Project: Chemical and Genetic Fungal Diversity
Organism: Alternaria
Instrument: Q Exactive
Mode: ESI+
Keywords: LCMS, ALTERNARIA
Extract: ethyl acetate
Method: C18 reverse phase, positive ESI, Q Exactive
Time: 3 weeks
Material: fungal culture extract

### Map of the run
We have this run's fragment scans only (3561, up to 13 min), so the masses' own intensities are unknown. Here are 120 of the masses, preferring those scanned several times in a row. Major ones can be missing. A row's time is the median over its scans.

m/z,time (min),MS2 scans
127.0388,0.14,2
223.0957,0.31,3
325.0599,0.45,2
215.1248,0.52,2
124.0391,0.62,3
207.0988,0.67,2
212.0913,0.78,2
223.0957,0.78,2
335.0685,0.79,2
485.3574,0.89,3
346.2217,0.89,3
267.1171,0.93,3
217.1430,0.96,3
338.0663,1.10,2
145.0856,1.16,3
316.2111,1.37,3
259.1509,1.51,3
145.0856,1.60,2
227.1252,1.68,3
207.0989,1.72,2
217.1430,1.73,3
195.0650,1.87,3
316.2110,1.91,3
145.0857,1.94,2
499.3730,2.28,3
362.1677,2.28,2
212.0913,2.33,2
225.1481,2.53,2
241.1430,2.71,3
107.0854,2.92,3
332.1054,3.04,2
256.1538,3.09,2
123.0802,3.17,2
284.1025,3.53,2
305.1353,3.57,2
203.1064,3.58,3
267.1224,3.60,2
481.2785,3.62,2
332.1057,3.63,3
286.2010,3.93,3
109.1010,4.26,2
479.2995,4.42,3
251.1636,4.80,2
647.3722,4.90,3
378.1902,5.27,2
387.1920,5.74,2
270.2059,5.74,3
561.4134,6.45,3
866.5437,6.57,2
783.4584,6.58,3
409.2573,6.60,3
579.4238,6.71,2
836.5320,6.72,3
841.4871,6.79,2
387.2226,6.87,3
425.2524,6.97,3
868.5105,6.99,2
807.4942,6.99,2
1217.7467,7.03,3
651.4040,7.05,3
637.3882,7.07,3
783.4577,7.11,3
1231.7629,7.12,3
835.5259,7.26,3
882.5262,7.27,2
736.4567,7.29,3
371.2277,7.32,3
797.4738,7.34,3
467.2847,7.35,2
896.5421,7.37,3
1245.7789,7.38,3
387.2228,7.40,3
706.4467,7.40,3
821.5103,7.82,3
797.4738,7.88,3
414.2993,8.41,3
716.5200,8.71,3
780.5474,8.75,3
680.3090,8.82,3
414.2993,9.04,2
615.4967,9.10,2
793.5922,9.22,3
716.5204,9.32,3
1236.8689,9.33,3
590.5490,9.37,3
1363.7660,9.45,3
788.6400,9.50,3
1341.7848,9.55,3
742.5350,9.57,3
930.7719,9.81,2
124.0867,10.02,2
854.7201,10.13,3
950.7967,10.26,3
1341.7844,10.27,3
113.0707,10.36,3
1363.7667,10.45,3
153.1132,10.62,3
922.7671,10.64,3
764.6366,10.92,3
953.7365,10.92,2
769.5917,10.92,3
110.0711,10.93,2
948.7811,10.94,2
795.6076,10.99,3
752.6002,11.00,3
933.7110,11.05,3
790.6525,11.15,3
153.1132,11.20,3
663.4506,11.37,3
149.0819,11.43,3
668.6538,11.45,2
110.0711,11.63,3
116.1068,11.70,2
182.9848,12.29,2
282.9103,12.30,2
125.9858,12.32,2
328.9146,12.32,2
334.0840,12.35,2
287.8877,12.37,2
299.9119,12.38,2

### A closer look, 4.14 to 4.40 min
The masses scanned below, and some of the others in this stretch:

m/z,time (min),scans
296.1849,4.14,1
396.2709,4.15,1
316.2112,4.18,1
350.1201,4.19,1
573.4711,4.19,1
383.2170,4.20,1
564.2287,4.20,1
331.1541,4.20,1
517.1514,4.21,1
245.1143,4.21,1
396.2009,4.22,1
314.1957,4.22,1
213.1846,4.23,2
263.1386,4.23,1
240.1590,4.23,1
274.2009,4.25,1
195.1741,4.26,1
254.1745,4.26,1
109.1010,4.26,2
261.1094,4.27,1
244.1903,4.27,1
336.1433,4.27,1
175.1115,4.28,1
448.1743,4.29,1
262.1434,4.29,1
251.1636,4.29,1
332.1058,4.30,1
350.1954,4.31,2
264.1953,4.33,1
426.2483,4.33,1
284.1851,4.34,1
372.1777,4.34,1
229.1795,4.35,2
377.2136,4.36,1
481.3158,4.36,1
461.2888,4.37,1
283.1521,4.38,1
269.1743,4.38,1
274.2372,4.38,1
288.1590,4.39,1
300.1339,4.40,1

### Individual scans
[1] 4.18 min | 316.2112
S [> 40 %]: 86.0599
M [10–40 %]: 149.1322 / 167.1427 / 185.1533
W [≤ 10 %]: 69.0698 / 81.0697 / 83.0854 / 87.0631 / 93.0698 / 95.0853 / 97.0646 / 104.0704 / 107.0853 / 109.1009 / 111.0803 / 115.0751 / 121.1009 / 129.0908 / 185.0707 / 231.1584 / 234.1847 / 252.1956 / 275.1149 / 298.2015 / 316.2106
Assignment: Ion C16H30NO5+, likely [M+H]+ of C16H29NO5; structure open.
Fragment ions: 316.2106 C16H30NO5+ (precursor); 185.1533 C11H21O2+ (C5H9NO3 lost); 167.1427 C11H19O+ (C5H11NO4 lost); 149.1322 C11H17+ (C5H13NO5 lost); 107.0853 C8H11+; 104.0704 C4H10NO2+; 97.0646 C6H9O+; 95.0853 C7H11+; 86.0599 C4H8NO+; 83.0854 C6H11+
Ranked candidates for C16H29NO5 [M+H]+: O=C(O)CCCCCCCCCCC(=O)NCCCC(=O)O (in silico): 0.11; not listed: 0.89

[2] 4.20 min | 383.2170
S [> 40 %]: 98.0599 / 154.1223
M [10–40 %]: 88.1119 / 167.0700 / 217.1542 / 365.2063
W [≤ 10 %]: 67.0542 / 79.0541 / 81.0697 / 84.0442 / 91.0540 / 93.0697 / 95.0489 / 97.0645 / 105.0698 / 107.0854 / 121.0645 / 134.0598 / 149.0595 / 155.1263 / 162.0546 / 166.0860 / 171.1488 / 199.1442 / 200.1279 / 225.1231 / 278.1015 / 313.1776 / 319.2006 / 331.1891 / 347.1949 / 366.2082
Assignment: Ion C19H31N2O6+, likely [M+H]+ of C19H30N2O6; structure open.
Fragment ions: 365.2063 C19H29N2O5+ (H2O lost); 347.1949 C19H27N2O4+ (2 H2O lost); 319.2006 C18H27N2O3+ (CH2O2 + H2O lost); 225.1231 C11H17N2O3+ (C8H14O3 lost); 217.1542 C10H21N2O3+ (C9H10O3 lost); 200.1279 C10H18NO3+ (C9H13NO3 lost); 171.1488 C9H19N2O+; 167.0700 C9H11O3+; 166.0860 C9H12NO2+; 154.1223 C9H16NO+; 149.0595 C9H9O2+; 134.0598 C8H8NO+; 98.0599 C5H8NO+; 88.1119 C5H14N+

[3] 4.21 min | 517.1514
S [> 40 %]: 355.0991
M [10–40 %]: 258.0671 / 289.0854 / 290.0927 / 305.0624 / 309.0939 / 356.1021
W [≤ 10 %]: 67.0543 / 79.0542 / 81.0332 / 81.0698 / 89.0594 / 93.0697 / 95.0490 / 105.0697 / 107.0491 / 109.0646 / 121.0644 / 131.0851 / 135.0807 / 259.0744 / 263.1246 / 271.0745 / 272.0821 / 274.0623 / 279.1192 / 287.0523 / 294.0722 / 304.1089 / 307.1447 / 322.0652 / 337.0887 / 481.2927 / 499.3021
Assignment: Precursor loses C6H10O5 to 355.0991. By mass alone: 95.0490 C6H7O+.

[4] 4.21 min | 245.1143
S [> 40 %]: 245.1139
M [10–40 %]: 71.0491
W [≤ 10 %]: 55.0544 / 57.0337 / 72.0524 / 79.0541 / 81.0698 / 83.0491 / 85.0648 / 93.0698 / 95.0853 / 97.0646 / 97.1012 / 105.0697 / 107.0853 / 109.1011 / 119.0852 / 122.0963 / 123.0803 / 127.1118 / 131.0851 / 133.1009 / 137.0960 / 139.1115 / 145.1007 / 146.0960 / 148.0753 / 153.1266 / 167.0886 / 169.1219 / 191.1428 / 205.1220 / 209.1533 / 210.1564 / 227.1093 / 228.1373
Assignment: Ion C13H18NaO3+, likely [M+Na]+ of C13H18O3; structure open.
Fragment ions: 245.1139 C13H18NaO3+ (precursor); 205.1220 C13H17O2+ (HNaO lost); 169.1219 C10H17O2+ (C3HNaO lost); 153.1266 C10H17O+ (C3HNaO2 lost); 145.1007 C11H13+ (C2H5NaO3 lost); 139.1115 C9H15O+ (C4H3NaO2 lost); 137.0960 C9H13O+ (C4H5NaO2 lost); 133.1009 C10H13+ (C3H5NaO3 lost); 131.0851 C10H11+ (C3H7NaO3 lost); 127.1118 C8H15O+ (C5H3NaO2 lost); 123.0803 C8H11O+ (C5H7NaO2 lost); 119.0852 C9H11+ (C4H7NaO3 lost); 109.1011 C8H13+ (C5H5NaO3 lost); 107.0853 C8H11+ (C5H7NaO3 lost); 105.0697 C8H9+ (C5H9NaO3 lost); 97.1012 C7H13+ (C6H5NaO3 lost); 97.0646 C6H9O+ (C7H9NaO2 lost); 95.0853 C7H11+ (C6H7NaO3 lost); 93.0698 C7H9+ (C6H9NaO3 lost); 85.0648 C5H9O+ (C8H9NaO2 lost); 83.0491 C5H7O+ (C8H11NaO2 lost); 81.0698 C6H9+ (C7H9NaO3 lost); 79.0541 C6H7+ (C7H11NaO3 lost); 71.0491 C4H7O+ (C9H11NaO2 lost); 57.0337 C3H5O+ (C10H13NaO2 lost); 55.0544 C4H7+ (C9H11NaO3 lost)

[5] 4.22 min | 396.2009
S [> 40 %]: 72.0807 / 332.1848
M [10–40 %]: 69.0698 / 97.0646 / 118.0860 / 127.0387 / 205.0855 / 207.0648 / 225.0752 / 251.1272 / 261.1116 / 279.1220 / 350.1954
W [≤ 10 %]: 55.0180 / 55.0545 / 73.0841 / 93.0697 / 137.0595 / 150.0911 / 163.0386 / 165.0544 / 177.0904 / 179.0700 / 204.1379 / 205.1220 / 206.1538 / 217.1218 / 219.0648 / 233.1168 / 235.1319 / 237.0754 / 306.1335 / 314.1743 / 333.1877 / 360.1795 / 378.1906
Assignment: Ion C20H30NO7+, likely [M+H]+ of C20H29NO7; structure open. Class: Carboxylic acids and derivatives.
Fragment ions: 378.1906 C20H28NO6+ (H2O lost); 350.1954 C19H28NO5+ (CH2O2 lost); 332.1848 C19H26NO4+ (CH2O2 + H2O lost); 314.1743 C19H24NO3+; 306.1335 C16H20NO5+ (C4H10O2 lost); 279.1220 C15H19O5+ (C5H11NO2 lost); 261.1116 C15H17O4+ (C5H13NO3 lost); 251.1272 C14H19O4+ (C6H11NO3 lost); 237.0754 C12H13O5+ (C8H17NO2 lost); 235.1319 C14H19O3+ (C6H11NO4 lost); 233.1168 C14H17O3+ (C6H13NO4 lost); 225.0752 C11H13O5+ (C9H17NO2 lost); 219.0648 C12H11O4+ (C8H19NO3 lost); 217.1218 C14H17O2+ (C6H13NO5 lost); 207.0648 C11H11O4+ (C9H19NO3 lost); 205.0855 C12H13O3+ (C8H17NO4 lost); 204.1379 C13H18NO+ (C7H12O6 lost); 165.0544 C9H9O3+; 163.0386 C9H7O3+; 137.0595 C8H9O2+; 127.0387 C6H7O3+; 118.0860 C5H12NO2+; 97.0646 C6H9O+; 72.0807 C4H10N+; 69.0698 C5H9+; 55.0545 C4H7+

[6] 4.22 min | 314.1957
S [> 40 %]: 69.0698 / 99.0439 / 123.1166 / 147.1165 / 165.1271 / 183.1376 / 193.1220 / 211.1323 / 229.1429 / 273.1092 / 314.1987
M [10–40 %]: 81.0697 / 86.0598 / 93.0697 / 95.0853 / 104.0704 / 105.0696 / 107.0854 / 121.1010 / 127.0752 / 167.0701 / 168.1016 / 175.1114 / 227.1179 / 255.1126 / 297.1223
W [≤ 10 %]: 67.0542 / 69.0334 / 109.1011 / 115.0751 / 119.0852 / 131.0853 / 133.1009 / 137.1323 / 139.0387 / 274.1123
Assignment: Best ion formula, uncertain: C16H28NO5+. A better scan would help confirm this.
Fragment ions: 314.1987 C16H28NO5+ (precursor); 229.1429 C12H21O4+ (C4H7NO lost); 211.1323 C12H19O3+ (C4H9NO2 lost); 193.1220 C12H17O2+ (C4H11NO3 lost); 183.1376 C11H19O2+ (C5H9NO3 lost); 168.1016 C9H14NO2+ (C7H14O3 lost); 167.0701 C9H11O3+ (C7H17NO2 lost); 165.1271 C11H17O+ (C5H11NO4 lost); 147.1165 C11H15+ (C5H13NO5 lost); 139.0387 C7H7O3+ (C9H21NO2 lost); 137.1323 C10H17+ (C6H11NO5 lost); 133.1009 C10H13+ (C6H15NO5 lost); 131.0853 C10H11+; 127.0752 C7H11O2+ (C9H17NO3 lost); 123.1166 C9H15+ (C7H13NO5 lost); 119.0852 C9H11+ (C7H17NO5 lost); 115.0751 C6H11O2+ (C10H17NO3 lost); 109.1011 C8H13+; 107.0854 C8H11+; 105.0696 C8H9+; 104.0704 C4H10NO2+; 99.0439 C5H7O2+; 95.0853 C7H11+; 93.0697 C7H9+; 86.0598 C4H8NO+; 81.0697 C6H9+; 69.0698 C5H9+; 69.0334 C4H5O+; 67.0542 C5H7+

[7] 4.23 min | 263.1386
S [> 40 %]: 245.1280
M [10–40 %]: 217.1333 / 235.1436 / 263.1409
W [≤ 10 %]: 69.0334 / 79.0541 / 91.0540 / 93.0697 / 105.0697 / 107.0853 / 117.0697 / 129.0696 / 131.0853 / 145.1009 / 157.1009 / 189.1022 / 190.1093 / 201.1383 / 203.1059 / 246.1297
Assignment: Ion C14H19N2O3+, likely [M+H]+ of C14H18N2O3; structure open.
Fragment ions: 263.1409 C14H19N2O3+ (precursor); 245.1280 C14H17N2O2+ (H2O lost); 235.1436 C13H19N2O2+ (CO lost); 217.1333 C13H17N2O+ (CH2O2 lost); 201.1383 C13H17N2+ (CH2O3 lost); 189.1022 C11H13N2O+ (C3H6O2 lost)

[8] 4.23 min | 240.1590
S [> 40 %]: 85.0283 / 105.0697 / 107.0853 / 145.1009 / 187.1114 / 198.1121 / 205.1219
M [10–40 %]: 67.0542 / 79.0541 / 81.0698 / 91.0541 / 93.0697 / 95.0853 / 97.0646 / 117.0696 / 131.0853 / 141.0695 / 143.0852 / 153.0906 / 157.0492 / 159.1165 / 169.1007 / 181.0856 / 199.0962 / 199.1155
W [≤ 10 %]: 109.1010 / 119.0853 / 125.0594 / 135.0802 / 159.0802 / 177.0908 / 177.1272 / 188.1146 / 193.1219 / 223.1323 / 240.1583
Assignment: Appears at about the same time as scan 4, and together they fit one molecule, C13H18O3, as [M+Na]+ there and [M+NH4]+ here. The ion is then C13H22NO3+.
Fragment ions: 240.1583 C13H22NO3+ (precursor); 223.1323 C13H19O3+ (NH3 lost); 205.1219 C13H17O2+ (H2O + NH3 lost); 198.1121 C10H16NO3+ (C3H6 lost); 193.1219 C12H17O2+ (CH5NO lost); 187.1114 C13H15O+ (2 H2O + NH3 lost); 181.0856 C10H13O3+ (C3H9N lost); 177.1272 C12H17O+ (CH5NO2 lost); 177.0908 C11H13O2+; 169.1007 C13H13+; 159.1165 C12H15+; 159.0802 C11H11O+; 153.0906 C9H13O2+ (C4H9NO lost); 145.1009 C11H13+; 143.0852 C11H11+; 141.0695 C11H9+; 135.0802 C9H11O+ (C4H11NO2 lost); 131.0853 C10H11+; 125.0594 C7H9O2+ (C6H13NO lost); 119.0853 C9H11+ (C4H11NO3 lost); 117.0696 C9H9+; 109.1010 C8H13+ (C5H9NO3 lost); 107.0853 C8H11+ (C5H11NO3 lost); 105.0697 C8H9+ (C5H13NO3 lost); 97.0646 C6H9O+ (C7H13NO2 lost); 95.0853 C7H11+ (C6H11NO3 lost); 93.0697 C7H9+ (C6H13NO3 lost); 91.0541 C7H7+ (C6H15NO3 lost); 85.0283 C4H5O2+ (C9H17NO lost); 81.0698 C6H9+ (C7H13NO3 lost); 79.0541 C6H7+ (C7H15NO3 lost); 67.0542 C5H7+ (C8H15NO3 lost)

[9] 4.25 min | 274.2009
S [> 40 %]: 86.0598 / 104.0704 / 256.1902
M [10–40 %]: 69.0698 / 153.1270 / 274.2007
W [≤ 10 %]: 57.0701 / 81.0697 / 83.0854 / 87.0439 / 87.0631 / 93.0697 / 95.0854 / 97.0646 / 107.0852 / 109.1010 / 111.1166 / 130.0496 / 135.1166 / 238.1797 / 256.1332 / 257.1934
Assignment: Ion C14H28NO4+, likely [M+H]+ of C14H27NO4; structure open. Class: Carboxylic acids and derivatives.
Fragment ions: 274.2007 C14H28NO4+ (precursor); 256.1902 C14H26NO3+ (H2O lost); 153.1270 C10H17O+ (C4H11NO3 lost); 135.1166 C10H15+; 130.0496 C5H8NO3+ (C9H20O lost); 104.0704 C4H10NO2+ (C10H18O2 lost); 97.0646 C6H9O+ (C8H19NO3 lost); 87.0439 C4H7O2+ (C10H21NO2 lost); 86.0598 C4H8NO+ (C10H20O3 lost); 81.0697 C6H9+ (C8H19NO4 lost); 69.0698 C5H9+

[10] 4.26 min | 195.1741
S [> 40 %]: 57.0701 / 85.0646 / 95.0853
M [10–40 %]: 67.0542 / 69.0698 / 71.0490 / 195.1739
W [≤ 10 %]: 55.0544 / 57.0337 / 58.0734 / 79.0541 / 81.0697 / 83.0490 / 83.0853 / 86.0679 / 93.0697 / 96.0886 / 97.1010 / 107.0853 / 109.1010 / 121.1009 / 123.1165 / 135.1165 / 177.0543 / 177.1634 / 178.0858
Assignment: The ion is C13H23O+.
Fragment ions: 195.1739 C13H23O+ (precursor); 177.1634 C13H21+ (H2O lost); 135.1165 C10H15+ (C3H8O lost); 109.1010 C8H13+ (C5H10O lost); 107.0853 C8H11+ (C5H12O lost); 95.0853 C7H11+ (C6H12O lost); 93.0697 C7H9+ (C6H14O lost); 85.0646 C5H9O+ (C8H14 lost); 83.0853 C6H11+ (C7H12O lost); 83.0490 C5H7O+ (C8H16 lost); 81.0697 C6H9+ (C7H14O lost); 71.0490 C4H7O+ (C9H16 lost); 69.0698 C5H9+ (C8H14O lost); 67.0542 C5H7+ (C8H16O lost); 57.0701 C4H9+ (C9H14O lost); 55.0544 C4H7+ (C9H16O lost)

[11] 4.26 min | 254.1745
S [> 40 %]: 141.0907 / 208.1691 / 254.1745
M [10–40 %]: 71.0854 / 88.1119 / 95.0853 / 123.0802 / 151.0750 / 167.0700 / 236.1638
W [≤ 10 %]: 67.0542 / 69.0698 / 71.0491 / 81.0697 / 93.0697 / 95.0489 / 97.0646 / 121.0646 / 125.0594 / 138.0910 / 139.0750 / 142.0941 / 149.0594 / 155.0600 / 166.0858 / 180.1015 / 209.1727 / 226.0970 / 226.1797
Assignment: Ion C14H24NO3+, likely [M+H]+ of C14H23NO3; structure open.
Fragment ions: 254.1745 C14H24NO3+ (precursor); 236.1638 C14H22NO2+ (H2O lost); 208.1691 C13H22NO+ (CH2O2 lost); 180.1015 C10H14NO2+ (C4H10O lost); 167.0700 C9H11O3+ (C5H13N lost); 166.0858 C9H12NO2+ (C5H12O lost); 151.0750 C9H11O2+ (C5H13NO lost); 141.0907 C8H13O2+ (C6H11NO lost); 139.0750 C8H11O2+ (C6H13NO lost); 125.0594 C7H9O2+ (C7H15NO lost); 123.0802 C8H11O+ (C6H13NO2 lost); 121.0646 C8H9O+ (C6H15NO2 lost); 97.0646 C6H9O+ (C8H15NO2 lost); 95.0853 C7H11+ (C7H13NO3 lost); 95.0489 C6H7O+ (C8H17NO2 lost); 93.0697 C7H9+ (C7H15NO3 lost); 88.1119 C5H14N+ (C9H10O3 lost); 71.0854 C5H11+ (C9H13NO3 lost)

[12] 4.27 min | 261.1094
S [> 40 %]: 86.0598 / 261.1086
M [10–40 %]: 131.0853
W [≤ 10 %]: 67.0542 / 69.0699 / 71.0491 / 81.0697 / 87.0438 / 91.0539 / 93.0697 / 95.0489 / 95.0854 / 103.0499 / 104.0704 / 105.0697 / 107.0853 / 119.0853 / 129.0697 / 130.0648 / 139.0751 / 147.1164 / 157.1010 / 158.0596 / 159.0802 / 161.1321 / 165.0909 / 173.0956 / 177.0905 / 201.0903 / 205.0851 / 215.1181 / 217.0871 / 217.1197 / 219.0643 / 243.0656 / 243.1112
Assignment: The ion is C13H18NaO4+. Another ion of the same compound would help confirm this.

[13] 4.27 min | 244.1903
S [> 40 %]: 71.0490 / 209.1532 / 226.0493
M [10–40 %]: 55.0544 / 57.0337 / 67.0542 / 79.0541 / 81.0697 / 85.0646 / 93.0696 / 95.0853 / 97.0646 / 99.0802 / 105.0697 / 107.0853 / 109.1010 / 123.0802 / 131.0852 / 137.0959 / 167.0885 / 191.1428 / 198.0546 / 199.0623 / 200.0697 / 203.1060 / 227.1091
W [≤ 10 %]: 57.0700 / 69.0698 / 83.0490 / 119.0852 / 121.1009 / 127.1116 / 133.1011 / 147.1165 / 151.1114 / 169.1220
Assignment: Ion C13H26NO3+, likely [M+NH4]+ of C13H22O3; structure open.
Fragment ions: 209.1532 C13H21O2+ (H2O + NH3 lost); 191.1428 C13H19O+ (2 H2O + NH3 lost); 169.1220 C10H17O2+ (C3H9NO lost); 151.1114 C10H15O+; 147.1165 C11H15+; 133.1011 C10H13+; 131.0852 C10H11+; 127.1116 C8H15O+ (C5H11NO2 lost); 123.0802 C8H11O+; 119.0852 C9H11+; 109.1010 C8H13+ (C5H13NO3 lost); 107.0853 C8H11+; 105.0697 C8H9+; 99.0802 C6H11O+ (C7H15NO2 lost); 97.0646 C6H9O+ (C7H17NO2 lost); 95.0853 C7H11+ (C6H15NO3 lost); 93.0696 C7H9+; 85.0646 C5H9O+ (C8H17NO2 lost); 83.0490 C5H7O+ (C8H19NO2 lost); 81.0697 C6H9+ (C7H17NO3 lost); 79.0541 C6H7+; 71.0490 C4H7O+ (C9H19NO2 lost); 69.0698 C5H9+ (C8H17NO3 lost); 67.0542 C5H7+ (C8H19NO3 lost); 57.0700 C4H9+ (C9H17NO3 lost); 57.0337 C3H5O+ (C10H21NO2 lost); 55.0544 C4H7+ (C9H19NO3 lost)

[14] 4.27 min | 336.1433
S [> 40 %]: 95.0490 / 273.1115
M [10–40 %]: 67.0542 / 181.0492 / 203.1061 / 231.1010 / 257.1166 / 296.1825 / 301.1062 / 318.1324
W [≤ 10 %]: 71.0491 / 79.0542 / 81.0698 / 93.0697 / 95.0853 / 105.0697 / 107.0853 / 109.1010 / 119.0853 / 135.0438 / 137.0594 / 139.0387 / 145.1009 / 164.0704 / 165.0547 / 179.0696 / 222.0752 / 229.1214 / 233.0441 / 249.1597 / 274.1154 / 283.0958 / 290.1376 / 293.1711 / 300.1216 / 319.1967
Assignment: The ion is C17H22NO6+.
Fragment ions: 318.1324 C17H20NO5+ (H2O lost); 301.1062 C17H17O5+ (H2O + NH3 lost); 300.1216 C17H18NO4+ (2 H2O lost); 290.1376 C16H20NO4+ (CH2O2 lost); 283.0958 C17H15O4+ (2 H2O + NH3 lost); 273.1115 C16H17O4+ (CH5NO2 lost); 257.1166 C16H17O3+ (CH5NO3 lost); 233.0441 C12H9O5+ (C5H13NO lost); 231.1010 C14H15O3+ (C3H7NO3 lost); 229.1214 C15H17O2+ (C2H5NO4 lost); 222.0752 C11H12NO4+ (C6H10O2 lost); 203.1061 C13H15O2+ (C4H7NO4 lost); 181.0492 C9H9O4+ (C8H13NO2 lost); 164.0704 C9H10NO2+ (C8H12O4 lost); 145.1009 C11H13+ (C6H9NO6 lost); 139.0387 C7H7O3+ (C10H15NO3 lost); 137.0594 C8H9O2+ (C9H13NO4 lost); 135.0438 C8H7O2+; 119.0853 C9H11+; 109.1010 C8H13+; 107.0853 C8H11+; 105.0697 C8H9+; 95.0853 C7H11+; 95.0490 C6H7O+; 93.0697 C7H9+; 81.0698 C6H9+; 79.0542 C6H7+; 71.0491 C4H7O+; 67.0542 C5H7+

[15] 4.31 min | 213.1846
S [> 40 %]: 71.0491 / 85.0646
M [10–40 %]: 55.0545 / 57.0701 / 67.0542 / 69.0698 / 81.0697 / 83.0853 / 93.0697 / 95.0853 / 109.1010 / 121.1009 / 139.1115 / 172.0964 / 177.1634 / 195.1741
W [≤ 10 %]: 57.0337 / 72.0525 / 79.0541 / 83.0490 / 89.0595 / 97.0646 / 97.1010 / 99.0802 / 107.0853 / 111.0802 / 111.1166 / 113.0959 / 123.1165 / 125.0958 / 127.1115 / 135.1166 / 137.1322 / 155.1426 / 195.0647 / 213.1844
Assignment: Ion C13H25O2+, likely [M+H]+ of C13H24O2; structure open.
Fragment ions: 213.1844 C13H25O2+ (precursor); 195.1741 C13H23O+ (H2O lost); 177.1634 C13H21+ (2 H2O lost); 155.1426 C10H19O+ (C3H6O lost); 139.1115 C9H15O+ (C4H10O lost); 137.1322 C10H17+ (C3H8O2 lost); 135.1166 C10H15+; 127.1115 C8H15O+ (C5H10O lost); 125.0958 C8H13O+ (C5H12O lost); 123.1165 C9H15+ (C4H10O2 lost); 113.0959 C7H13O+ (C6H12O lost); 111.1166 C8H15+ (C5H10O2 lost); 111.0802 C7H11O+ (C6H14O lost); 109.1010 C8H13+ (C5H12O2 lost); 107.0853 C8H11+; 99.0802 C6H11O+ (C7H14O lost); 97.1010 C7H13+ (C6H12O2 lost); 97.0646 C6H9O+ (C7H16O lost); 95.0853 C7H11+ (C6H14O2 lost); 93.0697 C7H9+; 85.0646 C5H9O+ (C8H16O lost); 83.0853 C6H11+ (C7H14O2 lost); 81.0697 C6H9+ (C7H16O2 lost); 79.0541 C6H7+; 71.0491 C4H7O+ (C9H18O lost); 69.0698 C5H9+ (C8H16O2 lost); 67.0542 C5H7+ (C8H18O2 lost); 57.0701 C4H9+ (C9H16O2 lost); 55.0545 C4H7+ (C9H18O2 lost)
Ranked candidates for C13H24O2 [M+H]+: CCCCC(=O)CCCCCCC(C)=O (in silico): 0.07; not listed: 0.93

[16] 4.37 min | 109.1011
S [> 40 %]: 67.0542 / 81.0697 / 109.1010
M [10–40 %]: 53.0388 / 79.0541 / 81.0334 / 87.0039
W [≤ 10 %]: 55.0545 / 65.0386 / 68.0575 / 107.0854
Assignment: The ion is C8H13+.
Fragment ions: 109.1010 C8H13+ (precursor); 81.0697 C6H9+ (C2H4 lost); 79.0541 C6H7+ (C2H6 lost); 67.0542 C5H7+ (C3H6 lost); 55.0545 C4H7+ (C4H6 lost); 53.0388 C4H5+ (C4H8 lost)

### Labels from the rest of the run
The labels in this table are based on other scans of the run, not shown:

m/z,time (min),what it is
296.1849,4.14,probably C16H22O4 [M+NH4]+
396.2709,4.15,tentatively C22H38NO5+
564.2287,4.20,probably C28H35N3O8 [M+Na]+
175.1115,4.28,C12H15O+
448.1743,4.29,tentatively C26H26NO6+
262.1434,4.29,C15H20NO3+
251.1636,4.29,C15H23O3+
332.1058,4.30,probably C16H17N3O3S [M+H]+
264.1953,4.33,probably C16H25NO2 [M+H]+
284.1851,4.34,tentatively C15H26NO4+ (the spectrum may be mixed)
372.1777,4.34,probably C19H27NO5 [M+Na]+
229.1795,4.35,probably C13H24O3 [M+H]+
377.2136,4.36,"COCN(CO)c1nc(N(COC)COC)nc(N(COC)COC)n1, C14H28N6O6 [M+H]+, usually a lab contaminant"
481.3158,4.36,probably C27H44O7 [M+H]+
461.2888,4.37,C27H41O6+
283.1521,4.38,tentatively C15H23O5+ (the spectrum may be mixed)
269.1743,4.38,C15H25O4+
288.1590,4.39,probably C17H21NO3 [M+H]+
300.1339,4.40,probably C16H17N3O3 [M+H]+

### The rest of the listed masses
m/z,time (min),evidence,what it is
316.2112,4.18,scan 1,probably C16H29NO5 [M+H]+
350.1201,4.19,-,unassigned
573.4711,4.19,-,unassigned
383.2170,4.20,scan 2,probably C19H30N2O6 [M+H]+
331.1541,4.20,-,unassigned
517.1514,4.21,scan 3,unassigned
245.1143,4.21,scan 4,probably C13H18O3 [M+Na]+
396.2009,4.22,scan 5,probably C20H29NO7 [M+H]+
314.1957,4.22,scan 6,tentatively C16H28NO5+
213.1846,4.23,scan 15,probably C13H24O2 [M+H]+
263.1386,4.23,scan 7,probably C14H18N2O3 [M+H]+
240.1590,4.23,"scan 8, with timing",probably [M+NH4]+ of the molecule that gives 245.1143 (C13H18O3)
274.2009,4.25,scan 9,probably C14H27NO4 [M+H]+
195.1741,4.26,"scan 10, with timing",probably [M+H-H2O]+ of the molecule that gives 213.1846 (C13H24O2)
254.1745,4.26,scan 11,probably C14H23NO3 [M+H]+
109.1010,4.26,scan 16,C8H13+
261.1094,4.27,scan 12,probably C13H18NaO4+
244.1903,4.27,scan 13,probably C13H22O3 [M+NH4]+
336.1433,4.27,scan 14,C17H22NO6+
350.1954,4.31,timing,probably [M+H]+ of the molecule that gives 372.1777 (C19H27NO5)
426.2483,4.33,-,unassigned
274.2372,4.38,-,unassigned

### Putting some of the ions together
- At 4.21 min, 2 masses probably come from one molecule, C13H18O3: 245.1143 [M+Na]+ and 240.1590 [M+NH4]+.
- At 4.23 min, 2 masses probably come from one molecule, C13H24O2: 213.1846 [M+H]+ and 195.1741 [M+H-H2O]+.
- At 4.34 min, 2 masses probably come from one molecule, C19H27NO5: 372.1777 [M+Na]+ and 350.1954 [M+H]+.